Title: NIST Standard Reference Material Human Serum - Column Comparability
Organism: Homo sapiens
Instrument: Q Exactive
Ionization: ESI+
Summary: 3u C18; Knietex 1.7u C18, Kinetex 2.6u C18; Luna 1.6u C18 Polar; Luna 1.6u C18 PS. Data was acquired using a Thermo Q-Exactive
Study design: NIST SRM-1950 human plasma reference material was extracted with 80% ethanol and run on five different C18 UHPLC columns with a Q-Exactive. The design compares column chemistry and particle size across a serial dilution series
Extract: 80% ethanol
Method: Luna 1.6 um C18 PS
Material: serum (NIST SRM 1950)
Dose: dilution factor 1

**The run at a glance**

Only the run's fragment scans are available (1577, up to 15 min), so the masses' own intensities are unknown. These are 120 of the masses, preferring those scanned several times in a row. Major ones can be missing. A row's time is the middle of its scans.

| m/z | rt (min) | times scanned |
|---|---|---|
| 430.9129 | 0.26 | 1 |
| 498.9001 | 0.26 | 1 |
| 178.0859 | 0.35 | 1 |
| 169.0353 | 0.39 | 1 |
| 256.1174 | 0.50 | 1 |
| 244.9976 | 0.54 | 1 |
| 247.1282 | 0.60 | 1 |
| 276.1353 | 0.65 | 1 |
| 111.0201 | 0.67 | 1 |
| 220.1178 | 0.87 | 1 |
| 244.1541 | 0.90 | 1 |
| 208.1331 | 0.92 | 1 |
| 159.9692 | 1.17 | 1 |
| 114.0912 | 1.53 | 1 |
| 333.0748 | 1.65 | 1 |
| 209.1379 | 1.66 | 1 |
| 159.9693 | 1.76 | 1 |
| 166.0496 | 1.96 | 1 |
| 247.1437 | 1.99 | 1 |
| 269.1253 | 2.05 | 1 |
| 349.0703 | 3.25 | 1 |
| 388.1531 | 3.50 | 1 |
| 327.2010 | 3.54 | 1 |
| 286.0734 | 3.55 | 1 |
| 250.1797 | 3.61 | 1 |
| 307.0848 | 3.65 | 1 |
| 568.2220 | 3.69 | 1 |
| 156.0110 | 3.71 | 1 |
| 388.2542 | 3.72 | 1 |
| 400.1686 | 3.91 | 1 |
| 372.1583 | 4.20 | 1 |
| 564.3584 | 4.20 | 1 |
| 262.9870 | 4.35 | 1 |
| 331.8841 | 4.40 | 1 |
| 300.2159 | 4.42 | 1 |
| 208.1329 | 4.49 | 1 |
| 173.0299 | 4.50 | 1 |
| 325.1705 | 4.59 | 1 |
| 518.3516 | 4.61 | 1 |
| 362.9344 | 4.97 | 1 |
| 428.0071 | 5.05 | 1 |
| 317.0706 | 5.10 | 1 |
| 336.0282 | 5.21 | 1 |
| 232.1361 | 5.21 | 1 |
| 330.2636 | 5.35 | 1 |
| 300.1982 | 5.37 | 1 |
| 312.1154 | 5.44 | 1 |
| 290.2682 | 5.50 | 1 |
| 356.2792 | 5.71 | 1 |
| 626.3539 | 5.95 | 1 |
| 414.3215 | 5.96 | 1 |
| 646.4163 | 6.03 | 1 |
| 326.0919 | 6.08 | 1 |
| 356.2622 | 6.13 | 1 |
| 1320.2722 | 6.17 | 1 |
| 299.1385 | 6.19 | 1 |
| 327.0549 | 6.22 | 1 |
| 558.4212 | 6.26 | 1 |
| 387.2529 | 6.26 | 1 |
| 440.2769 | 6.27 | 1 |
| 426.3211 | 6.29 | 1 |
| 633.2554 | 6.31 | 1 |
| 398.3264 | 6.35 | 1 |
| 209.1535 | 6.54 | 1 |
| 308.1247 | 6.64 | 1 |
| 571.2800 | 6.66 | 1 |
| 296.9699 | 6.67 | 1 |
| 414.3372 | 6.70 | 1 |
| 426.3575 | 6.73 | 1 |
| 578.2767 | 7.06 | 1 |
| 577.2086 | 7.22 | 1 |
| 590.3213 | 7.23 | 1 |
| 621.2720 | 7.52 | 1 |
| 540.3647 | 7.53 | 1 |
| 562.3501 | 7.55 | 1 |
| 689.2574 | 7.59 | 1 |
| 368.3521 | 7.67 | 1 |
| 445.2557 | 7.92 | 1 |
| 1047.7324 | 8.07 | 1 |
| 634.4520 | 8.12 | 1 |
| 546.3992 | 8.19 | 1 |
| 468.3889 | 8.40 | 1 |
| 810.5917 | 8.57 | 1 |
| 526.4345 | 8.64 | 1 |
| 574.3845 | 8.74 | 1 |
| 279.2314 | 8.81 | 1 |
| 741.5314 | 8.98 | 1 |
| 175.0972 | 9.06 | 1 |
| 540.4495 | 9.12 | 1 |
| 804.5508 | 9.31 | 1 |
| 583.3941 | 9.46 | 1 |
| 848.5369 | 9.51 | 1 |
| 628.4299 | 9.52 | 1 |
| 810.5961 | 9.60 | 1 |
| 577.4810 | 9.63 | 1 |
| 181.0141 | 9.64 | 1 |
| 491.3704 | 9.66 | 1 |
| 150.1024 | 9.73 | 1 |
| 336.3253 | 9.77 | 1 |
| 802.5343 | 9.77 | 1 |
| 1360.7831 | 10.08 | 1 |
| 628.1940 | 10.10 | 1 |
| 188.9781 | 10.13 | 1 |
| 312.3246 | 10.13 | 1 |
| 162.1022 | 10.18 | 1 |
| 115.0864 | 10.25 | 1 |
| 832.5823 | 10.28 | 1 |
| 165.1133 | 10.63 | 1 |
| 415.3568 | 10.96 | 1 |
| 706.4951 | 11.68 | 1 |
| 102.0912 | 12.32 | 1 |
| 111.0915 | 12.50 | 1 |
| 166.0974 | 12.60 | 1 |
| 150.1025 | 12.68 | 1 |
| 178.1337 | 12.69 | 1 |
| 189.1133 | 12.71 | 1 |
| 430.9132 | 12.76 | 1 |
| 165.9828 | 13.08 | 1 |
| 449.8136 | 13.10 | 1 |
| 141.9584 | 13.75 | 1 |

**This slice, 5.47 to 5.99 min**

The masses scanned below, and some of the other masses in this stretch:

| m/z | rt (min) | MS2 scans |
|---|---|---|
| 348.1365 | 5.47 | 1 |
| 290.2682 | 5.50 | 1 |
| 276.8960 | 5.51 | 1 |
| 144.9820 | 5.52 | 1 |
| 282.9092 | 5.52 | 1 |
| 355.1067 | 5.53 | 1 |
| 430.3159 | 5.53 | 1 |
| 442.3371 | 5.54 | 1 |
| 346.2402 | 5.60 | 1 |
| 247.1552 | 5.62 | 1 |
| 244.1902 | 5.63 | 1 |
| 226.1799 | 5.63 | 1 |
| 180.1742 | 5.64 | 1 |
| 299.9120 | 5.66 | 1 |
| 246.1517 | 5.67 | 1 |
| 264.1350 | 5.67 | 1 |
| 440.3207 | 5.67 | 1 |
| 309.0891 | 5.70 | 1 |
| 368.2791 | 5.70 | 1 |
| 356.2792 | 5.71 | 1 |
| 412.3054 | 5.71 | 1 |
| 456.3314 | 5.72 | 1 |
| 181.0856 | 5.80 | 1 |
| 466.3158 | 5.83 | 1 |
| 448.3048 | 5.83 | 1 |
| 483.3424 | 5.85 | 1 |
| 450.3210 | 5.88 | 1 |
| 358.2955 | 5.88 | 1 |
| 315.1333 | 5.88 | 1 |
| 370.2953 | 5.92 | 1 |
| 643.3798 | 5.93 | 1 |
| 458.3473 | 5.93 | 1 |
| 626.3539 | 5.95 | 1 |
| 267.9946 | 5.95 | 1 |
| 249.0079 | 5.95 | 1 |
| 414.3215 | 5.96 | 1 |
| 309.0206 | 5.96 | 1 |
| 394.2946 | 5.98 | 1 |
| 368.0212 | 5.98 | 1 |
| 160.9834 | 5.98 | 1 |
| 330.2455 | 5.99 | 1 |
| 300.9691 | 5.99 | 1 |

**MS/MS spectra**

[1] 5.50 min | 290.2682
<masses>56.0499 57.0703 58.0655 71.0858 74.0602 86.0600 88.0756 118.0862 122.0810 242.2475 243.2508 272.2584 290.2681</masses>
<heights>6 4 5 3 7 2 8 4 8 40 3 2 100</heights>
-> Ion formula C16H36NO3+; adduct and structure open. Estimated probability 0.99. Likely class: Organonitrogen compounds.
Annotated peaks:
  56.0499 = C3H6N+
  57.0703 = C4H9+
  58.0655 = C3H8N+
  71.0858 = C5H11+
  74.0602 = C3H8NO+
  86.0600 = C4H8NO+
  88.0756 = C4H10NO+
  118.0862 = C5H12NO2+
  122.0810 = C4H12NO3+
  242.2475 = C15H32NO+ (loss of CH4O2)
  272.2584 = C16H34NO2+ (loss of H2O)
  290.2681 = precursor

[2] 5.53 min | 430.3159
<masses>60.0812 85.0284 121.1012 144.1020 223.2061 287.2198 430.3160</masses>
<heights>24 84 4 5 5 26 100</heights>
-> Fragments are those of a acylcarnitine. Mass fits CAR 16:1;O2, C23H43NO6, as [M+H]+. The places of the oxygens and of any double bond are not determined.
Annotated peaks:
  60.0812 = C3H10N+
  85.0284 = C4H5O2+
  121.1012 = C9H13+
  144.1020 = C7H14NO2+
  223.2061 = C15H27O+
  430.3160 = precursor

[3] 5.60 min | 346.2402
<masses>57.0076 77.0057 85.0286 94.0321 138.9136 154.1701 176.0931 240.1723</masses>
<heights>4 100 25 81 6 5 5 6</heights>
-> Candidate ion formulas, none certain: C18H36NO3S+ 0.69. The first would be C18H35NO3S as [M+H]+. If C18H36NO3S+: fragment formulas: 94.0321 C2H8NOS+, 85.0286 C4H5O2+, 77.0057 C2H5OS+. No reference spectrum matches.

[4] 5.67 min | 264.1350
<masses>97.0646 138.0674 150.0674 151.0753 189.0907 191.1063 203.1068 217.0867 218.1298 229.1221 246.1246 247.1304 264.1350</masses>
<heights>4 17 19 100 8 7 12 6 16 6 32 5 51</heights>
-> Mass differences fit H2O to 246.1246, CH2O2 to 218.1298. Candidate ion formulas, none certain: C13H18N3O3+ 0.43; C11H23NO4P+ 0.09. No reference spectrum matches.

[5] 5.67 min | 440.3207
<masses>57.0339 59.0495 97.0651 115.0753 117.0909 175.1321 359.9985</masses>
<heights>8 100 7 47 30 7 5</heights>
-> Likely formula C21H42O8 ([M+NH4]+, ion C21H46NO8+). Estimated probability 1.00.
Annotated peaks:
  57.0339 = C3H5O+
  59.0495 = C3H7O+
  97.0651 = C6H9O+
  115.0753 = C6H11O2+
  117.0909 = C6H13O2+
  175.1321 = C9H19O3+
Ranked candidates for C21H42O8 [M+NH4]+:
  10% CC(O)COC(C)COC(C)COC(C)COC(C)COC(C)COCC1CO1 (in silico)
  3% CC(=O)COC(C)COC(C)COC(C)COC(C)COC(C)COC(C)CO (in silico)
  87% not listed

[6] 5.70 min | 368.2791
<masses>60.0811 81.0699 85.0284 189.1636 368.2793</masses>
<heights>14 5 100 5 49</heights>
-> Lipid: CAR 14:2 (C21H37NO4, [M+H]+).
Annotated peaks:
  60.0811 = C3H10N+
  81.0699 = C6H9+
  85.0284 = C4H5O2+
  189.1636 = C14H21+
  368.2793 = precursor

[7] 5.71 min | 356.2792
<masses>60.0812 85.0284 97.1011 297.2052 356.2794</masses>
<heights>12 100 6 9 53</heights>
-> Level 3: CAR 13:1 | C20H37NO4 | [M+H]+. The chain is known only by its carbons and double bonds.
Annotated peaks:
  60.0812 = C3H10N+
  85.0284 = C4H5O2+
  97.1011 = C7H13+
  297.2052 = C17H29O4+ (loss of C3H9N)
  356.2794 = precursor

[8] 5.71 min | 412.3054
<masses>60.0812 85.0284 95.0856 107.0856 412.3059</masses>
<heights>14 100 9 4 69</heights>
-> CAR 16:2;O, C23H41NO5, [M+H]+; acylcarnitine by its class-specific fragments. The places of the oxygens and of any double bond are not determined.
Annotated peaks:
  60.0812 = C3H10N+
  85.0284 = C4H5O2+
  95.0856 = C7H11+
  107.0856 = C8H11+
  412.3059 = precursor

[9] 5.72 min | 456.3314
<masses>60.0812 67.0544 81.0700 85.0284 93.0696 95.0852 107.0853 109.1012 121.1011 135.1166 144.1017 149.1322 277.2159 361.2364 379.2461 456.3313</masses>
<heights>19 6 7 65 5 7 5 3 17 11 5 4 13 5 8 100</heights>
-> acylcarnitine; CAR 18:2;O2; C25H45NO6; [M+H]+. The places of the oxygens and of any double bond are not determined.
Annotated peaks:
  60.0812 = C3H10N+
  67.0544 = C5H7+
  81.0700 = C6H9+
  85.0284 = C4H5O2+
  93.0696 = C7H9+
  95.0852 = C7H11+
  107.0853 = C8H11+
  109.1012 = C8H13+
  121.1011 = C9H13+
  135.1166 = C10H15+
  144.1017 = C7H14NO2+
  149.1322 = C11H17+
  277.2159 = C18H29O2+
  361.2364 = C22H33O4+
  379.2461 = C22H35O5+
  456.3313 = precursor

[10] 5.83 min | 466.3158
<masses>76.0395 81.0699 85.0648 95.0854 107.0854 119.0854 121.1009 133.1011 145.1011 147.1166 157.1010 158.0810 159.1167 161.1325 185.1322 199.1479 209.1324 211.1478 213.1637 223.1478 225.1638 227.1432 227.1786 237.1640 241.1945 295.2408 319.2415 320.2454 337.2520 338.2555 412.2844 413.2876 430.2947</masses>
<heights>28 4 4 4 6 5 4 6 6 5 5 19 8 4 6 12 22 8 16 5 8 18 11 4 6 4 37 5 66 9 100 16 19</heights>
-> Level 2: glycocholic acid | C26H43NO6 | [M+H]+ | CC(CCC(O)=NCC(=O)O)C1CCC2C3C(O)CC4CC(O)CCC4(C)C3CC(O)C12C. (Lipids and lipid-like molecules / Steroids and steroid derivatives).
Annotated peaks:
  76.0395 = C2H6NO2+
  81.0699 = C6H9+
  85.0648 = C5H9O+
  95.0854 = C7H11+
  107.0854 = C8H11+
  119.0854 = C9H11+
  121.1009 = C9H13+
  133.1011 = C10H13+
  145.1011 = C11H13+
  147.1166 = C11H15+
  157.1010 = C12H13+
  158.0810 = C7H12NO3+ (*C(C)CCC(O)=NCC(=O)O)
  159.1167 = C12H15+
  161.1325 = C12H17+
  185.1322 = C14H17+
  199.1479 = C15H19+
  209.1324 = C16H17+
  211.1478 = C16H19+
  213.1637 = C16H21+
  223.1478 = C17H19+
  225.1638 = C17H21+
  227.1432 = C16H19O+
  227.1786 = C17H23+
  237.1640 = C18H21+
  241.1945 = C18H25+
  319.2415 = C24H31+
  337.2520 = C24H33O+
  412.2844 = C26H38NO3+ (loss of 3 H2O)
  430.2947 = C26H40NO4+ (loss of 2 H2O)

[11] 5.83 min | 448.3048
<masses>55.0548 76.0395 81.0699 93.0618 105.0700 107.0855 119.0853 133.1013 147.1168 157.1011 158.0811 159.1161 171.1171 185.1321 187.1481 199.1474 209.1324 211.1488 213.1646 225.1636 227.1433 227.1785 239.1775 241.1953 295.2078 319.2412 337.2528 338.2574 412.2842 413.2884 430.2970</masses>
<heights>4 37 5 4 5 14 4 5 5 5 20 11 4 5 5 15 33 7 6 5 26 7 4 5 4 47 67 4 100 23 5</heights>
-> Elutes with scan 10, and together they fit one molecule, C26H43NO6, as [M+H]+ there and [M+H-H2O]+ here. glycocholic acid, C26H43NO6, [M+H-H2O]+, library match (level 2). SMILES CC(CCC(O)=NCC(=O)O)C1CCC2C3C(O)CC4CC(O)CCC4(C)C3CC(O)C12C.
Annotated peaks:
  76.0395 = C2H6NO2+
  81.0699 = C6H9+
  105.0700 = C8H9+
  107.0855 = C8H11+
  119.0853 = C9H11+
  133.1013 = C10H13+
  147.1168 = C11H15+
  157.1011 = C12H13+
  158.0811 = C7H12NO3+ (*C(C)CCC(O)=NCC(=O)O)
  159.1161 = C12H15+
  171.1171 = C13H15+
  185.1321 = C14H17+
  187.1481 = C14H19+
  199.1474 = C15H19+
  209.1324 = C16H17+
  211.1488 = C16H19+
  213.1646 = C16H21+
  225.1636 = C17H21+
  227.1433 = C16H19O+
  227.1785 = C17H23+
  241.1953 = C18H25+
  319.2412 = C24H31+
  337.2528 = C24H33O+
  412.2842 = C26H38NO3+ (loss of 2 H2O)

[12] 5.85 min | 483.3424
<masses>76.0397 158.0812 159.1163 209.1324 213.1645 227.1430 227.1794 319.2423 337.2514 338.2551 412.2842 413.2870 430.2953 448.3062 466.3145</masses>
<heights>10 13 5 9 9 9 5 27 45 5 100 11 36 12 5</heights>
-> Comes out with scan 10, and together they fit one molecule, C26H43NO6, as [M+H]+ there and [M+NH4]+ here. Level 3: C26H43NO6 | [M+NH4]+ | glycocholic acid or isomer | CC(CCC(O)=NCC(=O)O)C1CCC2C3C(O)CC4CC(O)CCC4(C)C3CC(O)C12C.
Annotated peaks:
  76.0397 = C2H6NO2+
  158.0812 = C7H12NO3+
  159.1163 = C12H15+
  209.1324 = C16H17+
  213.1645 = C16H21+
  227.1430 = C16H19O+
  227.1794 = C17H23+
  319.2423 = C24H31+
  337.2514 = C24H33O+
  412.2842 = C26H38NO3+
  430.2953 = C26H40NO4+ (loss of 2 H2O + NH3)

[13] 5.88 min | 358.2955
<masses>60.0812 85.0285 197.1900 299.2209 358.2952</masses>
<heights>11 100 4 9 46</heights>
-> [M+H]+ of CAR 13:0, C20H39NO4 (rule-based lipid annotation).
Annotated peaks:
  60.0812 = C3H10N+
  85.0285 = C4H5O2+
  197.1900 = C13H25O+
  299.2209 = C17H31O4+ (loss of C3H9N)
  358.2952 = precursor

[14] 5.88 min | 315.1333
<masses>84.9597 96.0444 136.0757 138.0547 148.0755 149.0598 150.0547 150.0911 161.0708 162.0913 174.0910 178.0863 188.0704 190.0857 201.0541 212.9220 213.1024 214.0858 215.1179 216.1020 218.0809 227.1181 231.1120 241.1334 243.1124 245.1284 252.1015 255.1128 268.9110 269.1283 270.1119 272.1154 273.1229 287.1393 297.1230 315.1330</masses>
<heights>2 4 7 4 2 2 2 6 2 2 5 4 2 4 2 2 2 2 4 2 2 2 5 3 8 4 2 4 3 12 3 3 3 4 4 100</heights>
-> Likely formula C17H18N2O4 ([M+H]+, ion C17H19N2O4+). Estimated probability 0.74.
Annotated peaks:
  96.0444 = C5H6NO+
  136.0757 = C8H10NO+
  138.0547 = C7H8NO2+
  148.0755 = C9H10NO+
  149.0598 = C9H9O2+
  150.0547 = C8H8NO2+
  150.0911 = C9H12NO+
  161.0708 = C9H9N2O+
  162.0913 = C10H12NO+
  174.0910 = C11H12NO+
  178.0863 = C10H12NO2+
  188.0704 = C11H10NO2+
  190.0857 = C11H12NO2+
  201.0541 = C12H9O3+
  213.1024 = C13H13N2O+
  214.0858 = C13H12NO2+
  215.1179 = C13H15N2O+
  216.1020 = C13H14NO2+ (loss of C4H5NO2)
  218.0809 = C12H12NO3+ (loss of C5H7NO)
  227.1181 = C14H15N2O+ (loss of C3H4O3)
  231.1120 = C13H15N2O2+ (loss of C4H4O2)
  241.1334 = C15H17N2O+ (loss of C2H2O3)
  243.1124 = C14H15N2O2+ (loss of C3H4O2)
  245.1284 = C14H17N2O2+ (loss of C3H2O2)
  252.1015 = C16H14NO2+ (loss of CH5NO2)
  255.1128 = C15H15N2O2+ (loss of C2H4O2)
  269.1283 = C16H17N2O2+ (loss of CH2O2)
  270.1119 = C16H16NO3+ (loss of CH3NO)
  272.1154 = C15H16N2O3+•
  273.1229 = C15H17N2O3+ (loss of C2H2O)
  287.1393 = C16H19N2O3+ (loss of CO)
  297.1230 = C17H17N2O3+ (loss of H2O)
  315.1330 = precursor

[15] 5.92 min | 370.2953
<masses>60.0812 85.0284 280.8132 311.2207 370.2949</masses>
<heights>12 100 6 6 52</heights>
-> Level 3: CAR 14:1 | C21H39NO4 | [M+H]+. The chain is known only by its carbons and double bonds.
Annotated peaks:
  60.0812 = C3H10N+
  85.0284 = C4H5O2+
  311.2207 = C18H31O4+ (loss of C3H9N)
  370.2949 = precursor

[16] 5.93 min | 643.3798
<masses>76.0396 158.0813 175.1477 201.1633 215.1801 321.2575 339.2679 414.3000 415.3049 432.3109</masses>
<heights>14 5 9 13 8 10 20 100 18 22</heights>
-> Likely formula C32H51NO11 ([M+NH4]+, ion C32H55N2O11+). Estimated probability 0.92. Likely class: Steroids and steroid derivatives.
Annotated peaks:
  76.0396 = C2H6NO2+
  158.0813 = C7H12NO3+
  175.1477 = C13H19+
  201.1633 = C15H21+
  215.1801 = C16H23+
  321.2575 = C24H33+
  339.2679 = C24H35O+
  414.3000 = C26H40NO3+
  432.3109 = C26H42NO4+

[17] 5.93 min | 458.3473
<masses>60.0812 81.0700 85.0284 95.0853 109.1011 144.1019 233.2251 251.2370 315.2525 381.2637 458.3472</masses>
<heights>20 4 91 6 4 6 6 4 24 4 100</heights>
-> Level 3: CAR 18:1;O2 | C25H47NO6 | [M+H]+.
Annotated peaks:
  60.0812 = C3H10N+
  81.0700 = C6H9+
  85.0284 = C4H5O2+
  95.0853 = C7H11+
  109.1011 = C8H13+
  144.1019 = C7H14NO2+
  233.2251 = C17H29+
  251.2370 = C17H31O+
  315.2525 = C18H35O4+
  381.2637 = C22H37O5+
  458.3472 = precursor

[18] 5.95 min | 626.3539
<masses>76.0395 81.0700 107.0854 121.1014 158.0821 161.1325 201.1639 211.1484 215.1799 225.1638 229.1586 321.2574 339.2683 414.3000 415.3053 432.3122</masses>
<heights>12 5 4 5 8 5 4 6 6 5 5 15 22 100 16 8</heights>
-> Comes out with scan 16, and together they fit one molecule, C32H51NO11, as [M+NH4]+ there and [M+H]+ here. That would make the ion C32H52NO11+.
Annotated peaks:
  76.0395 = C2H6NO2+
  81.0700 = C6H9+
  107.0854 = C8H11+
  121.1014 = C9H13+
  161.1325 = C12H17+
  201.1639 = C15H21+
  211.1484 = C16H19+
  215.1799 = C16H23+
  225.1638 = C17H21+
  229.1586 = C16H21O+
  321.2574 = C24H33+
  339.2683 = C24H35O+
  414.3000 = C26H40NO3+
  432.3122 = C26H42NO4+
Ranked candidates for C32H51NO11 [M+H]+:
  24% Glycochenodeoxycholic acid 3-glucuronide, CC(CCC(=O)NCC(=O)O)C1CCC2C3C(O)CC4CC(OC5OC(C(=O)O)C(O)C(O)C5O)CCC4(C)C3CCC12C
  11% CC(CCC(=O)NCC(=O)O)C1CCC2C3CCC4CC(OC5OC(C(=O)O)C(O)C(O)C5O)CCC4(C)C3CC(O)C12C (in silico)
  65% not listed

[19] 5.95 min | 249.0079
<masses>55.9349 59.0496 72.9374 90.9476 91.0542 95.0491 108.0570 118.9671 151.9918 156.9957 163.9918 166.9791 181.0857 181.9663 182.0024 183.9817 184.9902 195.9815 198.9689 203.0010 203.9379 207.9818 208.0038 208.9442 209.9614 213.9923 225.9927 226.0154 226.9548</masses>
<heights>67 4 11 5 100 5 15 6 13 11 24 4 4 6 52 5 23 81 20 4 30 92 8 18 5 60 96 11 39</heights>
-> Probably not a sample metabolite as such: iron adduct ion, FeC7H14N2O2Cl+. Estimated probability 0.88.

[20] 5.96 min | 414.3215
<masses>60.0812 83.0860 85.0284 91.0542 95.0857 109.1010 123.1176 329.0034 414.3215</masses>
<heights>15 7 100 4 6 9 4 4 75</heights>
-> acylcarnitine; CAR 16:1;O; C23H43NO5; [M+H]+.
Annotated peaks:
  60.0812 = C3H10N+
  83.0860 = C6H11+
  85.0284 = C4H5O2+
  91.0542 = C7H7+
  95.0857 = C7H11+
  109.1010 = C8H13+
  123.1176 = C9H15+
  414.3215 = precursor

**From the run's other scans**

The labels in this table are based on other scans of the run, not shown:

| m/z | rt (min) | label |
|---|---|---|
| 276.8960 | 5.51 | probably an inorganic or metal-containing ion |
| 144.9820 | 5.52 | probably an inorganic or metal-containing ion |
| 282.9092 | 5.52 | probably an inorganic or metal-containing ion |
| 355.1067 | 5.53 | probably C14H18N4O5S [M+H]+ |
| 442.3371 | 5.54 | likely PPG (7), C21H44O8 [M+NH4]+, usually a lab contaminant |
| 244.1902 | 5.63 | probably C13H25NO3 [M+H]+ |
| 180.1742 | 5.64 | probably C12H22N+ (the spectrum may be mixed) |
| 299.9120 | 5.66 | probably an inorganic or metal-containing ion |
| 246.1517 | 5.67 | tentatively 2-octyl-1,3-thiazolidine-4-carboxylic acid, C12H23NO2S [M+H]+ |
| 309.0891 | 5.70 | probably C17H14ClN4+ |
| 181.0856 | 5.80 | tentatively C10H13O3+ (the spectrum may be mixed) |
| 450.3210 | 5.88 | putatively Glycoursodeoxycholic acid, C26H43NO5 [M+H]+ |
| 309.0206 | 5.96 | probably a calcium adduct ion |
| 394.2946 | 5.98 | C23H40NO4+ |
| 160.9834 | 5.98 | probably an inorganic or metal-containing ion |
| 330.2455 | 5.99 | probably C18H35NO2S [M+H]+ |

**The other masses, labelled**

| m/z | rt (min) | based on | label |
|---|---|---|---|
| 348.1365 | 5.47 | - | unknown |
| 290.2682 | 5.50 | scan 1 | C16H36NO3+ |
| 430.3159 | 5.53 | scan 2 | CAR 16:1;O2, C23H43NO6 [M+H]+ |
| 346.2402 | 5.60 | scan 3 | unknown |
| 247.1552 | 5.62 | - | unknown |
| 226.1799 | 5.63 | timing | probably [M+H-H2O]+ of the molecule that gives 244.1902 (C13H25NO3) |
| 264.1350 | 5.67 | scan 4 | unknown |
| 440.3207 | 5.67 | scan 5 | probably C21H42O8 [M+NH4]+ |
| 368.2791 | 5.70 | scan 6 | CAR 14:2, C21H37NO4 [M+H]+ |
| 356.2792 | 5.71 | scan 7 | CAR 13:1, C20H37NO4 [M+H]+ |
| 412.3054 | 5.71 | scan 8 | CAR 16:2;O, C23H41NO5 [M+H]+ |
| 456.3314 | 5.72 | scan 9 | CAR 18:2;O2, C25H45NO6 [M+H]+ |
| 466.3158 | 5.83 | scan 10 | putatively glycocholic acid, C26H43NO6 [M+H]+ |
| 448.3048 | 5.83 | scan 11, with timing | probably [M+H-H2O]+ of the molecule that gives 466.3158 (putatively glycocholic acid) |
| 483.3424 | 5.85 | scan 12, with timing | probably [M+NH4]+ of the molecule that gives 466.3158 (putatively glycocholic acid) |
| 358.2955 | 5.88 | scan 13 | CAR 13:0, C20H39NO4 [M+H]+ |
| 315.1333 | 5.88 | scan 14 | probably C17H18N2O4 [M+H]+ |
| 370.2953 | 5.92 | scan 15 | CAR 14:1, C21H39NO4 [M+H]+ |
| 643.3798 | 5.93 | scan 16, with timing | probably [M+NH4]+ of the molecule that gives 626.3539 (C32H51NO11) |
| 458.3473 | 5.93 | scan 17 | CAR 18:1;O2, C25H47NO6 [M+H]+ |
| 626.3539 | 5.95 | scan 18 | probably C32H51NO11 [M+H]+ |
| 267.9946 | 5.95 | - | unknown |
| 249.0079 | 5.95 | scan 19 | probably an iron adduct ion |
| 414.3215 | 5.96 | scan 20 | CAR 16:1;O, C23H43NO5 [M+H]+ |
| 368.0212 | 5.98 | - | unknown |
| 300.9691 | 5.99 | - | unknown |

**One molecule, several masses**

- At 5.63 min, 2 masses probably come from one molecule, C13H25NO3: 244.1902 [M+H]+ and 226.1799 [M+H-H2O]+.
- At 5.83 min, 3 masses probably come from one molecule, putatively glycocholic acid (C26H43NO6): 466.3158 [M+H]+, 483.3424 [M+NH4]+ and 448.3048 [M+H-H2O]+.
- At 5.95 min, 2 masses probably come from one molecule, C32H51NO11: 626.3539 [M+H]+ and 643.3798 [M+NH4]+.